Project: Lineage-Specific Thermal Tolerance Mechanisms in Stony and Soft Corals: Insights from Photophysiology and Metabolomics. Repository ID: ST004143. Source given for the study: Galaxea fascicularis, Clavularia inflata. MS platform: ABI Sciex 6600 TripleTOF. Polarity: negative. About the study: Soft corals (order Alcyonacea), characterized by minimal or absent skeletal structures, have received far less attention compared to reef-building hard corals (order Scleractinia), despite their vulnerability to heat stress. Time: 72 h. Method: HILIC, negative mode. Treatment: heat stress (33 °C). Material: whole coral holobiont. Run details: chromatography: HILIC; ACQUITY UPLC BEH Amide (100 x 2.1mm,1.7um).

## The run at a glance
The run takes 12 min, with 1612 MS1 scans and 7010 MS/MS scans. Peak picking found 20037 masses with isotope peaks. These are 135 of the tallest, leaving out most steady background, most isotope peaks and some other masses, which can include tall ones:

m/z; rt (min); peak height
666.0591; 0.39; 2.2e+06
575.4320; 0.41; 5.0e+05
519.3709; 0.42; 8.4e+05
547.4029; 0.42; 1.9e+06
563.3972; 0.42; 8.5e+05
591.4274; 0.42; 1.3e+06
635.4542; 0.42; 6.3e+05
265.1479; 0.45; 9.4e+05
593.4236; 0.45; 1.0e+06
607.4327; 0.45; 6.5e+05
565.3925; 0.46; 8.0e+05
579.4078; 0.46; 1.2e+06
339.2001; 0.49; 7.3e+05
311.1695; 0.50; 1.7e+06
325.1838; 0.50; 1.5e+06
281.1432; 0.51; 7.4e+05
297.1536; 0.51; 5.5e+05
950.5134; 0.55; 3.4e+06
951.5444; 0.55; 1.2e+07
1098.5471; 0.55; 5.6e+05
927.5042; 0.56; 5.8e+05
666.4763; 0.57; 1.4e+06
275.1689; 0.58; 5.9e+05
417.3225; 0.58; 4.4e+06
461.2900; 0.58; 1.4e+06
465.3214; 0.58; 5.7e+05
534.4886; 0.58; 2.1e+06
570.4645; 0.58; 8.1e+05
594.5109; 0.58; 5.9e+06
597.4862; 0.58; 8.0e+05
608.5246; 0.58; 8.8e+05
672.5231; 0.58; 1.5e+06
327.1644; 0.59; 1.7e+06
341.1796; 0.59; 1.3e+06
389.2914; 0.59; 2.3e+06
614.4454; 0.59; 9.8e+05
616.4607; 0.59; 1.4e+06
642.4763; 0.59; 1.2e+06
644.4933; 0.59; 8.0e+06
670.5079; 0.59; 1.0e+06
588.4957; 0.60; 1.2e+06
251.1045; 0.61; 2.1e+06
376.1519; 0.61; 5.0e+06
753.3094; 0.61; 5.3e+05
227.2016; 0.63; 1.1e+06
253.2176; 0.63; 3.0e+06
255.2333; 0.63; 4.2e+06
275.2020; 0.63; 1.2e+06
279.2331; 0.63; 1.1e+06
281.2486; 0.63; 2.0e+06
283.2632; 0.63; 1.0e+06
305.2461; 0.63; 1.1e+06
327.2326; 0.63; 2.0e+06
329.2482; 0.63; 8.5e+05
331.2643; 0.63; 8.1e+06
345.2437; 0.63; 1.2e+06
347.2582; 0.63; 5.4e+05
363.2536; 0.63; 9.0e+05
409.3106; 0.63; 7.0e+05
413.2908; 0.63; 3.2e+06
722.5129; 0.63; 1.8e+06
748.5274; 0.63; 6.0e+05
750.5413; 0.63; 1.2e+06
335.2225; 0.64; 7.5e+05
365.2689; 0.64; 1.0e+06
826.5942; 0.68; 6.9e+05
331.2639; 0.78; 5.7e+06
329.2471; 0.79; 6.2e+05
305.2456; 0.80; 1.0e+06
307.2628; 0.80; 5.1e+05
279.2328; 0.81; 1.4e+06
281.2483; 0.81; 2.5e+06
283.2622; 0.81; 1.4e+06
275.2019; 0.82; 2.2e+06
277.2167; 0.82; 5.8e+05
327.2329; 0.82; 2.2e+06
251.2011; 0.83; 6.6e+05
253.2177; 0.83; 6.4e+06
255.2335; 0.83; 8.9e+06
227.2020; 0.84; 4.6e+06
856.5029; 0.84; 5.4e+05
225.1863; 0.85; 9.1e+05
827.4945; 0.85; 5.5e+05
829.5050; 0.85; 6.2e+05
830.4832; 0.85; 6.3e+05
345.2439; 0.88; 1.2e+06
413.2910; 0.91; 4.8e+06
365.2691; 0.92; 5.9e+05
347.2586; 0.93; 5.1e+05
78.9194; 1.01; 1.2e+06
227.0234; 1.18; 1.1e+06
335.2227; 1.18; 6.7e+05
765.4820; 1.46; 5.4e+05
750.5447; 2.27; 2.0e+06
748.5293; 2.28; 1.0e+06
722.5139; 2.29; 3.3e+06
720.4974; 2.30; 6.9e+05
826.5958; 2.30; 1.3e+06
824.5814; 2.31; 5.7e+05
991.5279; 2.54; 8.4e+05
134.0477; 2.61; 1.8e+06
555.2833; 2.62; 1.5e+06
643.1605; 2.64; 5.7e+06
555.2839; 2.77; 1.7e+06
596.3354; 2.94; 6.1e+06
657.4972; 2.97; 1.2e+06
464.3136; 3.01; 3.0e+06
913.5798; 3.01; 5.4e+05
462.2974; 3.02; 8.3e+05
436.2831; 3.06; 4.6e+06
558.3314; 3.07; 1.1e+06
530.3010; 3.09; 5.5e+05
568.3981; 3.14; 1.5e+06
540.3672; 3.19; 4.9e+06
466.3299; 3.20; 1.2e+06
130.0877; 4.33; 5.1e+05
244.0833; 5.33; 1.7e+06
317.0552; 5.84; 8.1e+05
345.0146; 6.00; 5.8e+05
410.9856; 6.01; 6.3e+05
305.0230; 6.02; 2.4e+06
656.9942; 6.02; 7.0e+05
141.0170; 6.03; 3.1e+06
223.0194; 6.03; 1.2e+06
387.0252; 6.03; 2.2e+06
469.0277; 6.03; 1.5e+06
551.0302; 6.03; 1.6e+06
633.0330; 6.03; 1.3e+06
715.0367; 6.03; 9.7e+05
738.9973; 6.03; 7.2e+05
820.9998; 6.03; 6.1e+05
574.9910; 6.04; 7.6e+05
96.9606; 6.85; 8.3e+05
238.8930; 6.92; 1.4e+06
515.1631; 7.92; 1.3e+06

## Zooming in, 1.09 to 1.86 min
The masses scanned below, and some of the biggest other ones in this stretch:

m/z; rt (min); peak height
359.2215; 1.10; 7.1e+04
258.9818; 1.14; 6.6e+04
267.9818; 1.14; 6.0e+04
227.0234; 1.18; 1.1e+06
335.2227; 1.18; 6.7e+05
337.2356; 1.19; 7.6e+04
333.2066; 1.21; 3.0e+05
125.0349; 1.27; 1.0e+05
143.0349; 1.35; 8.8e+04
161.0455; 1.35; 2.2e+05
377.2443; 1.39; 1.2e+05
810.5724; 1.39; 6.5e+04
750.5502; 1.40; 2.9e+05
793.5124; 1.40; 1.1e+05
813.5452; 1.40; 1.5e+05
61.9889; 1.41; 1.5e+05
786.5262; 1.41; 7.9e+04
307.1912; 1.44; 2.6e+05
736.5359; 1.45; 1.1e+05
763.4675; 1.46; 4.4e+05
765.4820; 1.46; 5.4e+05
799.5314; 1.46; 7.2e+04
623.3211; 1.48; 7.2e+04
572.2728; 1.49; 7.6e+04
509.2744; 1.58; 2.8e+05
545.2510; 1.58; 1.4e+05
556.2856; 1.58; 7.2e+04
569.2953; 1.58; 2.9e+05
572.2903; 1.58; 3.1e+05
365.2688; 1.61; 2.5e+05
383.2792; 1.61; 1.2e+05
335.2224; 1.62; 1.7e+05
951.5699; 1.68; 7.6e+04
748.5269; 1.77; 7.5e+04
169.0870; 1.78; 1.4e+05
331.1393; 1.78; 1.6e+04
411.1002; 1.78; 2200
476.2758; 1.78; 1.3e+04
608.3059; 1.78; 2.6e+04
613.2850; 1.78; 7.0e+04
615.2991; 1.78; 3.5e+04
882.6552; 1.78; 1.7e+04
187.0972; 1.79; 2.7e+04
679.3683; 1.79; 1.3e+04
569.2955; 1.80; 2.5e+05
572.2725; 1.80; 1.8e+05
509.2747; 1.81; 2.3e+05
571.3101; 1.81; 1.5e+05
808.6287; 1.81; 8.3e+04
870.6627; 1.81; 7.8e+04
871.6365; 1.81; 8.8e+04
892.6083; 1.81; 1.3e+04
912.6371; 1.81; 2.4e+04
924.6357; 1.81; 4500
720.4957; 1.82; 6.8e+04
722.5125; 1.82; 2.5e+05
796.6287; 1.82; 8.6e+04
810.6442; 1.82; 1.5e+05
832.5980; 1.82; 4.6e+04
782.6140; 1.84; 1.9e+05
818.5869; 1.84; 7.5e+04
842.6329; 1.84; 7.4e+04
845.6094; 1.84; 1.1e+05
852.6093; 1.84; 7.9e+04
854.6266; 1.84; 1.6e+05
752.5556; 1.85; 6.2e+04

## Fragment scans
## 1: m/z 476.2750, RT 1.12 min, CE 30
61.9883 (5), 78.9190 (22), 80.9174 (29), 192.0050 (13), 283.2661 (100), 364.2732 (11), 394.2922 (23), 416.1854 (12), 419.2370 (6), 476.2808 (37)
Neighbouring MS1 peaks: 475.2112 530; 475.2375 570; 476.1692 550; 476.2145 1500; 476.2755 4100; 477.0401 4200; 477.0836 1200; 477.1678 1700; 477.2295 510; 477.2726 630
Ion formula probably C23H43NO7P-. Another ion of the same compound would help confirm this.
Peak formulas, by exact mass: m/z 283.2661 C18H35O2- | m/z 476.2808 C23H43NO7P- precursor

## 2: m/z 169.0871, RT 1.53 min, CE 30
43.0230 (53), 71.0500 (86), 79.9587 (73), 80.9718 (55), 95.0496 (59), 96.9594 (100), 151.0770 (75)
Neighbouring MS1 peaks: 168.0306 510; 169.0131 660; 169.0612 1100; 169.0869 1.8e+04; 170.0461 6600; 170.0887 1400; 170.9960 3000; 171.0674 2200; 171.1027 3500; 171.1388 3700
Ion formula probably C9H13O3-. Much of the strong signal is not assigned to this ion.

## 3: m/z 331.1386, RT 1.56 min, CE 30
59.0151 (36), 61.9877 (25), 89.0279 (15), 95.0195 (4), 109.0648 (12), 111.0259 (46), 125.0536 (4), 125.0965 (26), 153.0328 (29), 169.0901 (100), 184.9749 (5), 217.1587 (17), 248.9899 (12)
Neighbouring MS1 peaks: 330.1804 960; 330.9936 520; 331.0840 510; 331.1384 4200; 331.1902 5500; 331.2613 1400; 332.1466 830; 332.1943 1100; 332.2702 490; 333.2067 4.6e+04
Ion formula probably C15H23O8-. Much of the strong signal is not assigned to this ion. The spectrum may be mixed.

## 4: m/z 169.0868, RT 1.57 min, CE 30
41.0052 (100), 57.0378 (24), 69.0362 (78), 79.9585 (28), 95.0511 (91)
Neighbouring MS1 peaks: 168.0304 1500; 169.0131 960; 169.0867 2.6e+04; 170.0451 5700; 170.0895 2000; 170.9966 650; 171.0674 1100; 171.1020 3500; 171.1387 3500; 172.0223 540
Ion formula C9H13O3-; adduct and structure open. Much of the strong signal is not assigned to this ion.

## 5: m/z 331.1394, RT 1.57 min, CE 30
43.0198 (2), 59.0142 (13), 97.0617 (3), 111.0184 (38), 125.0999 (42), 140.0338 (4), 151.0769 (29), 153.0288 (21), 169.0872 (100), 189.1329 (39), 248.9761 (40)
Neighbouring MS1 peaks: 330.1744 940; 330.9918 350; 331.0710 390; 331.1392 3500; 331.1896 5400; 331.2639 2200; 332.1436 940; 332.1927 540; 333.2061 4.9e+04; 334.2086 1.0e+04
Ion formula probably C15H23O8-. The spectrum may be mixed.

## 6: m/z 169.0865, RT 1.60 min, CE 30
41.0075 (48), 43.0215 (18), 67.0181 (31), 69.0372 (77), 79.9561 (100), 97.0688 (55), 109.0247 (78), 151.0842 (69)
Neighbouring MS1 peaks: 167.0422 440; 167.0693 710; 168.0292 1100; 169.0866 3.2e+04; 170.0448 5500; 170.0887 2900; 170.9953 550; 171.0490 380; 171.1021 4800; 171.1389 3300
Ion formula probably C9H13O3-. Much of the strong signal is not assigned to this ion.

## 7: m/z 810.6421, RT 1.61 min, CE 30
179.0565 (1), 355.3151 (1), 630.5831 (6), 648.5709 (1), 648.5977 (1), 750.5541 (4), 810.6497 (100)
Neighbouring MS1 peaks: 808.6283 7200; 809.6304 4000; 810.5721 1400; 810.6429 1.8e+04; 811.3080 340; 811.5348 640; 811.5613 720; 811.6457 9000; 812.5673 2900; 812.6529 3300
Likely the lipid HexCer 41:2;O3 (C47H89NO9, [M-H]-).
Peak formulas, by exact mass: m/z 179.0565 C6H11O6- | m/z 630.5831 C41H76NO3- | m/z 648.5709 C44H74NO2- | m/z 648.5977 C41H78NO4- | m/z 810.6497 C47H88NO9- precursor

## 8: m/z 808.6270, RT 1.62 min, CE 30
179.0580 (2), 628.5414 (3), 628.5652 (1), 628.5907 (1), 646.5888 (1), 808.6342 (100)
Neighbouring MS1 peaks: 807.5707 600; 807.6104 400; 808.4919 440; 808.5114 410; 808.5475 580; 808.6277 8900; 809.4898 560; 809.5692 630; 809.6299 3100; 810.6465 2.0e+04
Likely the lipid HexCer 41:3;O3 (C47H87NO9, [M-H]-).
Peak formulas, by exact mass: m/z 179.0580 C9H9NO3-• | m/z 628.5652 C41H74NO3- | m/z 628.5907 C38H78NO5- | m/z 808.6342 C47H86NO9- precursor

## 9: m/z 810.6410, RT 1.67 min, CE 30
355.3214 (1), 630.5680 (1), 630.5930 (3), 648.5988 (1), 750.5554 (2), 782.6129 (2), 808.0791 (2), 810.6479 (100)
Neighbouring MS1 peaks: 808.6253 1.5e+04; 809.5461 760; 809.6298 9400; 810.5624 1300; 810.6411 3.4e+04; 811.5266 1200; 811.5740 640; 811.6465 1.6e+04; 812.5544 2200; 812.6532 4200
Tentatively the lipid HexCer 41:2;O3 (C47H89NO9, [M-H]-).
Peak formulas, by exact mass: m/z 355.3214 C22H43O3- | m/z 630.5680 C37H76NO6- | m/z 630.5930 C42H78O3-• | m/z 782.6129 C45H84NO9- loss of C2H4 | m/z 810.6479 C47H88NO9- precursor

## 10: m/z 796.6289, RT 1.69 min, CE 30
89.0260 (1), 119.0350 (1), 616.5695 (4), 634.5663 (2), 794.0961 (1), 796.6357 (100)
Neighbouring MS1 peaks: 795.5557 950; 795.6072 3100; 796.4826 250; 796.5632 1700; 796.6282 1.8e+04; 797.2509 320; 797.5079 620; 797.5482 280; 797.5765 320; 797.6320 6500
[M-H]- of HexCer 40:2;O3, C46H87NO9.
Peak formulas, by exact mass: m/z 119.0350 C4H7O4- | m/z 616.5695 C40H74NO3- | m/z 634.5663 C36H76NO7- | m/z 796.6357 C46H86NO9- precursor

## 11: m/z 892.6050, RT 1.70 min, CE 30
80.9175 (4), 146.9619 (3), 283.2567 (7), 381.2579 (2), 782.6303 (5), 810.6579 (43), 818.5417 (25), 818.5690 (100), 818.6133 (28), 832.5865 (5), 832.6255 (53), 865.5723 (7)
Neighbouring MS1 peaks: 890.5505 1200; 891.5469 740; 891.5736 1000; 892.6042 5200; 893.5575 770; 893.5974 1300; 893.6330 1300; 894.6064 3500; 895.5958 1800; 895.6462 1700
Ion formula probably C50H87NO10P-.
Peak formulas, by exact mass: m/z 782.6303 C49H84NO6- | m/z 818.5417 C47H79O9P-• | m/z 818.5690 C47H81NO8P- loss of C3H6O2 | m/z 832.5865 C48H83NO8P- loss of C2H4O2

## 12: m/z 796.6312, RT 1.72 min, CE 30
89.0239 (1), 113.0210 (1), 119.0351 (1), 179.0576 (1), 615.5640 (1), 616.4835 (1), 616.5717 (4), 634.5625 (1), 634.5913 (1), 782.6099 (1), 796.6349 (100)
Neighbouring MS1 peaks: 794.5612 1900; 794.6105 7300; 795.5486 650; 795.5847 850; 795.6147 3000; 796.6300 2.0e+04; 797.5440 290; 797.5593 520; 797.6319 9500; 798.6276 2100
Likely the lipid HexCer 40:2;O3 (C46H87NO9, [M-H]-). This scan alone may not settle the call.
Peak formulas, by exact mass: m/z 89.0239 C3H5O3- | m/z 119.0351 C4H7O4- | m/z 179.0576 C9H9NO3-• | m/z 616.4835 C34H66NO8- | m/z 616.5717 C40H74NO3- | m/z 634.5625 C36H76NO7- | m/z 634.5913 C44H76NO- | m/z 782.6099 C45H84NO9- loss of CH2 | m/z 796.6349 C46H86NO9- precursor

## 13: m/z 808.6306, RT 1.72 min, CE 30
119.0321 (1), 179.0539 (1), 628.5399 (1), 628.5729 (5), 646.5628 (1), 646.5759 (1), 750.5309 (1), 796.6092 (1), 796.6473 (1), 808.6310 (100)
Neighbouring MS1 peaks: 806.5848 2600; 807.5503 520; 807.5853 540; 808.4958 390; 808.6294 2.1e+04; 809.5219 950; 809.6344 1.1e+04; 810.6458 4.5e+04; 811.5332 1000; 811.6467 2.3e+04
Ion formula C47H86NO9-; adduct and structure open. This scan alone may not settle the call.

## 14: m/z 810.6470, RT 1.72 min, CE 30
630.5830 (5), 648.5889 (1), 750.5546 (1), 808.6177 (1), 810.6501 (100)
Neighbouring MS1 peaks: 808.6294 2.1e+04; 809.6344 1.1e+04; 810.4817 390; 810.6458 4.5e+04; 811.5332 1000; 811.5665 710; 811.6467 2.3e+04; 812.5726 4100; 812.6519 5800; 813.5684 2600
[M-H]- of HexCer 41:2;O3, C47H89NO9.
Peak formulas, by exact mass: m/z 630.5830 C41H76NO3- | m/z 648.5889 C41H78NO4- | m/z 810.6501 C47H88NO9- precursor

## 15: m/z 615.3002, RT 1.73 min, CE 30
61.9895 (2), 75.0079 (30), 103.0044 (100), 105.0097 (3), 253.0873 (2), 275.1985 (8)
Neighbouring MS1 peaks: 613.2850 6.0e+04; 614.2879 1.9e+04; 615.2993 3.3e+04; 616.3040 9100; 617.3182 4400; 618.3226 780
Small ions: 103.0044 C3H3O4-, 75.0079 C2H3O3-. No formula scored well. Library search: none.

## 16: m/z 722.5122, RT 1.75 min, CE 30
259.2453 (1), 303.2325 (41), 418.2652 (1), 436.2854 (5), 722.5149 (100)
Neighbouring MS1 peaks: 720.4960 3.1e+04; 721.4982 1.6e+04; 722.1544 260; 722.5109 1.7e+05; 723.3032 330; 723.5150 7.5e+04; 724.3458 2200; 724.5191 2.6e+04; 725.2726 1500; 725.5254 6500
Ion C41H73NO7P-, likely [M-H]- of C41H74NO7P; structure open. Likely class: Glycerophospholipids.
Peak formulas, by exact mass: m/z 303.2325 C20H31O2- | m/z 436.2854 C21H43NO6P- | m/z 722.5149 C41H73NO7P- precursor

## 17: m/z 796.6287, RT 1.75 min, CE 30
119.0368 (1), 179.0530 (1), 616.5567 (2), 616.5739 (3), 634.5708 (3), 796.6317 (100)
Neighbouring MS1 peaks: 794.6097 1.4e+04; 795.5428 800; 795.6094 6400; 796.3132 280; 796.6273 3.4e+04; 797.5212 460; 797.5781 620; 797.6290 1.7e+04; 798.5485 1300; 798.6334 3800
Ion C46H86NO9-, likely [M-H]- of C46H87NO9; structure open. Likely class: Sphingolipids. This scan alone may not settle the call.
Peak formulas, by exact mass: m/z 119.0368 C7H5NO-• | m/z 616.5567 C44H72O-• | m/z 634.5708 C44H74O2-• | m/z 796.6317 C46H86NO9- precursor

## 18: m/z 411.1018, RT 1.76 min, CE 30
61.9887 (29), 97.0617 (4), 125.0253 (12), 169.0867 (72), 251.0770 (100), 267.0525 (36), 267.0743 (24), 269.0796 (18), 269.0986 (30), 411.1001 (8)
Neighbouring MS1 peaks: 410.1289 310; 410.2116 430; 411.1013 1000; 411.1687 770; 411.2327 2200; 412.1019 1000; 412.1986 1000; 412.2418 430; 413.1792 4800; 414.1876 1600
Small ions: 125.0253 C6H5O3-. No formula scored well. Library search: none. The spectrum may be mixed.

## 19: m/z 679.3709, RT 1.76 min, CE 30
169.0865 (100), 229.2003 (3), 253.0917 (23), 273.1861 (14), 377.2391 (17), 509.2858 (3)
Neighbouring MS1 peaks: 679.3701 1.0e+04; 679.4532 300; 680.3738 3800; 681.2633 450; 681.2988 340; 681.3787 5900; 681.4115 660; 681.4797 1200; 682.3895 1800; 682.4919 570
Tentative formulas, best first: C33H59O12S-, score 0.17. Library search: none.

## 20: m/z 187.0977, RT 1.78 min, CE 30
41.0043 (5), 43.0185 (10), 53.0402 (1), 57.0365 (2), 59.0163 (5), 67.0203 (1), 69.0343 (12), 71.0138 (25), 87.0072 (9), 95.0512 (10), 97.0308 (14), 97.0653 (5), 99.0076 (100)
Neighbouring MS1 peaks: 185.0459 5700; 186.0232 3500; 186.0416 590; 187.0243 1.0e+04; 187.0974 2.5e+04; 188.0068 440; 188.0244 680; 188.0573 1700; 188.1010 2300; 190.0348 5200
Ion C9H15O4-, likely [M-H]- of C9H16O4; structure open.
Peak formulas, by exact mass: m/z 41.0043 C2HO- | m/z 43.0185 C2H3O- | m/z 69.0343 C4H5O- | m/z 71.0138 C3H3O2- | m/z 95.0512 C6H7O- loss of C3H8O3 | m/z 97.0653 C6H9O- loss of C3H6O3 | m/z 99.0076 C4H3O3- loss of C5H12O

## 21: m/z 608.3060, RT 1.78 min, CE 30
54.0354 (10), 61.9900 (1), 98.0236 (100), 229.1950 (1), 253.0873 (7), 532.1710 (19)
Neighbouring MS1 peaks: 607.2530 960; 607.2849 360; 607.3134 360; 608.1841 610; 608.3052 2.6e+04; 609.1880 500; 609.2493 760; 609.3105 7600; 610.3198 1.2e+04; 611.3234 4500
Small ions: 54.0354 C3H4N-. Tentative formulas, best first: C31H46NO11-, score 0.26. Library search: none.

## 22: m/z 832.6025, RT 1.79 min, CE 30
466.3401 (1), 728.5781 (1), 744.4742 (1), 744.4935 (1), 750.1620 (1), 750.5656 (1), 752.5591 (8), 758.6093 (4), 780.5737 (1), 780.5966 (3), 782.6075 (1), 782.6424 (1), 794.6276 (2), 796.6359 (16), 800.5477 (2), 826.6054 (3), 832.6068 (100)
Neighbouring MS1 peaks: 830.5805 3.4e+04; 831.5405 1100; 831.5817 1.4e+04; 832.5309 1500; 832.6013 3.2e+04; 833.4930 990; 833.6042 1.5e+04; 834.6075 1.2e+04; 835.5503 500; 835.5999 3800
[M+Cl]- of HexCer 40:2;O3, C46H87NO9. Another ion of the same compound would help confirm this.
Peak formulas, by exact mass: m/z 728.5781 C45H78NO6- | m/z 750.5656 C41H81ClNO8- loss of C5H6O | m/z 752.5591 C44H79ClNO6- | m/z 758.6093 C44H85ClNO6- loss of C2H2O3 | m/z 780.5737 C42H83ClNO9- loss of C4H4 | m/z 796.6359 C46H86NO9- loss of HCl | m/z 832.6068 C46H87ClNO9- precursor

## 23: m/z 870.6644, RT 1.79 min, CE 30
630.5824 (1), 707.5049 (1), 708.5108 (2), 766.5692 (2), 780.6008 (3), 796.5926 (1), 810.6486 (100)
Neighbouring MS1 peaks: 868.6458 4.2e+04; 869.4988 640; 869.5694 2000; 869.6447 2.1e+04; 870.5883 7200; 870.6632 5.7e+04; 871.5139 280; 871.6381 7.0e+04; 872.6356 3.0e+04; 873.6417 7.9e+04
Appears at about the same time as scan 7, and the two masses fit one molecule, C47H89NO9, as [M-H]- there and [M+CH3COO]- here. Likely the lipid HexCer 41:2;O3 (C47H89NO9, [M+CH3COO]-).
Peak formulas, by exact mass: m/z 810.6486 C47H88NO9- loss of C2H4O2

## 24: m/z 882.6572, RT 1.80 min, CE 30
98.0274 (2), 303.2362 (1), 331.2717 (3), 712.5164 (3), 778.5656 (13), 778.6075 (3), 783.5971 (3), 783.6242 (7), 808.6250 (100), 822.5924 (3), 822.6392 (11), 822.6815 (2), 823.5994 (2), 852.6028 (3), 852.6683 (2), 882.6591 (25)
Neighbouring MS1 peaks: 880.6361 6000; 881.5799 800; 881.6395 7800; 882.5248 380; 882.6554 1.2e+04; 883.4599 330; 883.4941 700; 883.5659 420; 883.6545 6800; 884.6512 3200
Ion formula probably C50H93NO9P-.
Peak formulas, by exact mass: m/z 778.5656 C49H79O5P-• | m/z 783.6242 C46H88O7P- loss of C4H5NO2 | m/z 822.6392 C48H89NO7P- loss of C2H4O2 | m/z 882.6591 C50H93NO9P- precursor

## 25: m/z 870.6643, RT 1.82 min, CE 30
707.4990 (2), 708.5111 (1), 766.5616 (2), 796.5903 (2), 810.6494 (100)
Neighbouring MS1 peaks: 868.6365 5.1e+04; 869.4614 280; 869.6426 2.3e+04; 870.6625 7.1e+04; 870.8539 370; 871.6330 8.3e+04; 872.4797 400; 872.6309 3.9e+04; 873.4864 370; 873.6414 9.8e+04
This mass peaks at the same time as that of scan 7, and together they fit one molecule, C47H89NO9, as [M-H]- there and [M+CH3COO]- here. Likely the lipid HexCer 41:2;O3 (C47H89NO9, [M+CH3COO]-).
Peak formulas, by exact mass: m/z 810.6494 C47H88NO9- loss of C2H4O2

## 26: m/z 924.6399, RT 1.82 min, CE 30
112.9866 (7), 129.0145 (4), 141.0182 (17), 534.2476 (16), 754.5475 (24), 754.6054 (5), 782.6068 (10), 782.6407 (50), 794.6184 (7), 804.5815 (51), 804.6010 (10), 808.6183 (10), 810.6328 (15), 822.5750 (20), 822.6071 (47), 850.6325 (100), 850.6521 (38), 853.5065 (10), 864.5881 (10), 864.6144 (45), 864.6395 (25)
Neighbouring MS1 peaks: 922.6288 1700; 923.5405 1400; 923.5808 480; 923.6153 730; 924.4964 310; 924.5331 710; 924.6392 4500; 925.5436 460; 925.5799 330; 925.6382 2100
This mass peaks at the same time as that of scan 7, and together they fit one molecule, C47H89NO9, as [M-H]- there and [M+CF3COO]- here. Tentatively the lipid HexCer 41:2;O3 (C47H89NO9, [M+CF3COO]-). Another ion of the same compound would help confirm this.
Peak formulas, by exact mass: m/z 112.9866 C2F3O2- | m/z 141.0182 C6H5O4- | m/z 534.2476 C25H39FO11-• | m/z 810.6328 C44H86F2NO9- | m/z 864.5881 C47H83F3O10-• | m/z 864.6144 C47H85F3NO9- loss of C2H4O2

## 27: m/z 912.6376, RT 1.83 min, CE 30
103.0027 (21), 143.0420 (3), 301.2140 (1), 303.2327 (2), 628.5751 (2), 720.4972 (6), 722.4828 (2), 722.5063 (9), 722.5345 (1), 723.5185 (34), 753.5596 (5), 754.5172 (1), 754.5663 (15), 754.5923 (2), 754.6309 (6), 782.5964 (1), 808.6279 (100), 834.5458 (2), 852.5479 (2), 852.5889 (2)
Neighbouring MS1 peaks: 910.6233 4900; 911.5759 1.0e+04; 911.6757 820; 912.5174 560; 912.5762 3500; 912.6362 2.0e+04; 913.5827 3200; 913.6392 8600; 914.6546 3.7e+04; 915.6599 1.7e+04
Ion formula probably C50H91NO11P-. Another ion of the same compound would help confirm this.

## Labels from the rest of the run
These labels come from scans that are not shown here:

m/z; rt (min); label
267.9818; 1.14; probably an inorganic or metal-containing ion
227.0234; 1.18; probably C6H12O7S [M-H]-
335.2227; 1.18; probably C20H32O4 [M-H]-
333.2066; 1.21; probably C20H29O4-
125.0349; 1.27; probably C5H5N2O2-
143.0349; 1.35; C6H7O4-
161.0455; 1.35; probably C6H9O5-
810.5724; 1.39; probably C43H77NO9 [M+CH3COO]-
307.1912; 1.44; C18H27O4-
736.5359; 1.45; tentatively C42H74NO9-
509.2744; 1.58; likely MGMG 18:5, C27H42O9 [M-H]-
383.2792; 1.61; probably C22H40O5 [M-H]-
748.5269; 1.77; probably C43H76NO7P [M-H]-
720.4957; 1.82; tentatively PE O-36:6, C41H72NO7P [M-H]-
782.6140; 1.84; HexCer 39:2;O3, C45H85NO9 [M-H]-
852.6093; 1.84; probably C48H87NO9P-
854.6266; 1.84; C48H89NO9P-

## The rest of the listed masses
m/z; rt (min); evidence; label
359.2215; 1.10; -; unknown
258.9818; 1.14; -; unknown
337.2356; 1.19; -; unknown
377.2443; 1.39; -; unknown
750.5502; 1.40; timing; probably [M-H]- of the molecule that gives 810.5724 (C43H77NO9)
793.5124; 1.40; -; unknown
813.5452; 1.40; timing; probably [M+NO3]- of the molecule that gives 810.5724 (C43H77NO9)
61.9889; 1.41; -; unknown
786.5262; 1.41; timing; probably [M+Cl]- of the molecule that gives 810.5724 (C43H77NO9)
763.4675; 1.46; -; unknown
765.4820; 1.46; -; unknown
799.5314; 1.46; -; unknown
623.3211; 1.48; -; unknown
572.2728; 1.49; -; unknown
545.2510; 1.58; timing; probably [M+Cl]- of the molecule that gives 509.2744 (likely MGMG 18:5)
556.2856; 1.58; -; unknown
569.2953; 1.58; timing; probably [M+CH3COO]- of the molecule that gives 509.2744 (likely MGMG 18:5)
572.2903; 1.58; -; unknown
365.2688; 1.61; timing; probably [M-H-H2O]- of the molecule that gives 383.2792 (C22H40O5)
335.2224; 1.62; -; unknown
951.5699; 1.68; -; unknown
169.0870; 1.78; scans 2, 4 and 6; tentatively C9H13O3- (the spectrum may be mixed)
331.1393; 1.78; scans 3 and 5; tentatively C15H23O8- (the spectrum may be mixed)
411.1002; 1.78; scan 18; unknown
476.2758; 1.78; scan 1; tentatively C23H43NO7P-
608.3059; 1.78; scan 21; unknown
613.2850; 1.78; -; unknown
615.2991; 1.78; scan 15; unknown
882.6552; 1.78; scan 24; tentatively C50H93NO9P-
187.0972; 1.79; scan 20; probably C9H16O4 [M-H]-
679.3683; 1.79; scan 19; unknown
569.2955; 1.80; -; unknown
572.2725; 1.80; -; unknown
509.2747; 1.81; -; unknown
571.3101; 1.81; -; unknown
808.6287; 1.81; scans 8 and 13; likely HexCer 41:3;O3, C47H87NO9 [M-H]-
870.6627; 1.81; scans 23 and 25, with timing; probably [M+CH3COO]- of the molecule that gives 810.6442 (likely HexCer 41:2;O3)
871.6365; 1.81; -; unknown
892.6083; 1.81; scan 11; tentatively C50H87NO10P-
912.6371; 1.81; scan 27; tentatively C50H91NO11P-
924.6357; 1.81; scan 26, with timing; probably [M+CF3COO]- of the molecule that gives 810.6442 (likely HexCer 41:2;O3)
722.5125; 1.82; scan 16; probably C41H74NO7P [M-H]-
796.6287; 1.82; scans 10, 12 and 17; HexCer 40:2;O3, C46H87NO9 [M-H]-
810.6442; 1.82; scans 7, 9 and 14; likely HexCer 41:2;O3, C47H89NO9 [M-H]-
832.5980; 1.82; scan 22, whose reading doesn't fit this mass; unknown
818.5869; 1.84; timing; probably [M+Cl]- of the molecule that gives 782.6140 (HexCer 39:2;O3)
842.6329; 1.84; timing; probably [M+HCOO]- of the molecule that gives 796.6287 (HexCer 40:2;O3)
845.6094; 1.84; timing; probably [M+NO3]- of the molecule that gives 782.6140 (HexCer 39:2;O3)
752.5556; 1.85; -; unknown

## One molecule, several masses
- At 1.39 min, 4 masses probably come from one molecule, C43H77NO9: 810.5724 [M+CH3COO]-, 750.5502 [M-H]-, 786.5262 [M+Cl]- and 813.5452 [M+NO3]-.
- At 1.58 min, 3 masses probably come from one molecule, likely MGMG 18:5 (C27H42O9): 509.2744 [M-H]-, 569.2953 [M+CH3COO]- and 545.2510 [M+Cl]-.
- At 1.61 min, 2 masses probably come from one molecule, C22H40O5: 383.2792 [M-H]- and 365.2688 [M-H-H2O]-.
- At 1.82 min, 3 masses probably come from one molecule, likely HexCer 41:2;O3 (C47H89NO9): 810.6442 [M-H]-, 870.6627 [M+CH3COO]- and 924.6357 [M+CF3COO]-.
- At 1.82 min, 2 masses probably come from one molecule, HexCer 40:2;O3 (C46H87NO9): 796.6287 [M-H]- and 842.6329 [M+HCOO]-.
- At 1.84 min, 3 masses probably come from one molecule, HexCer 39:2;O3 (C45H85NO9): 782.6140 [M-H]-, 818.5869 [M+Cl]- and 845.6094 [M+NO3]-.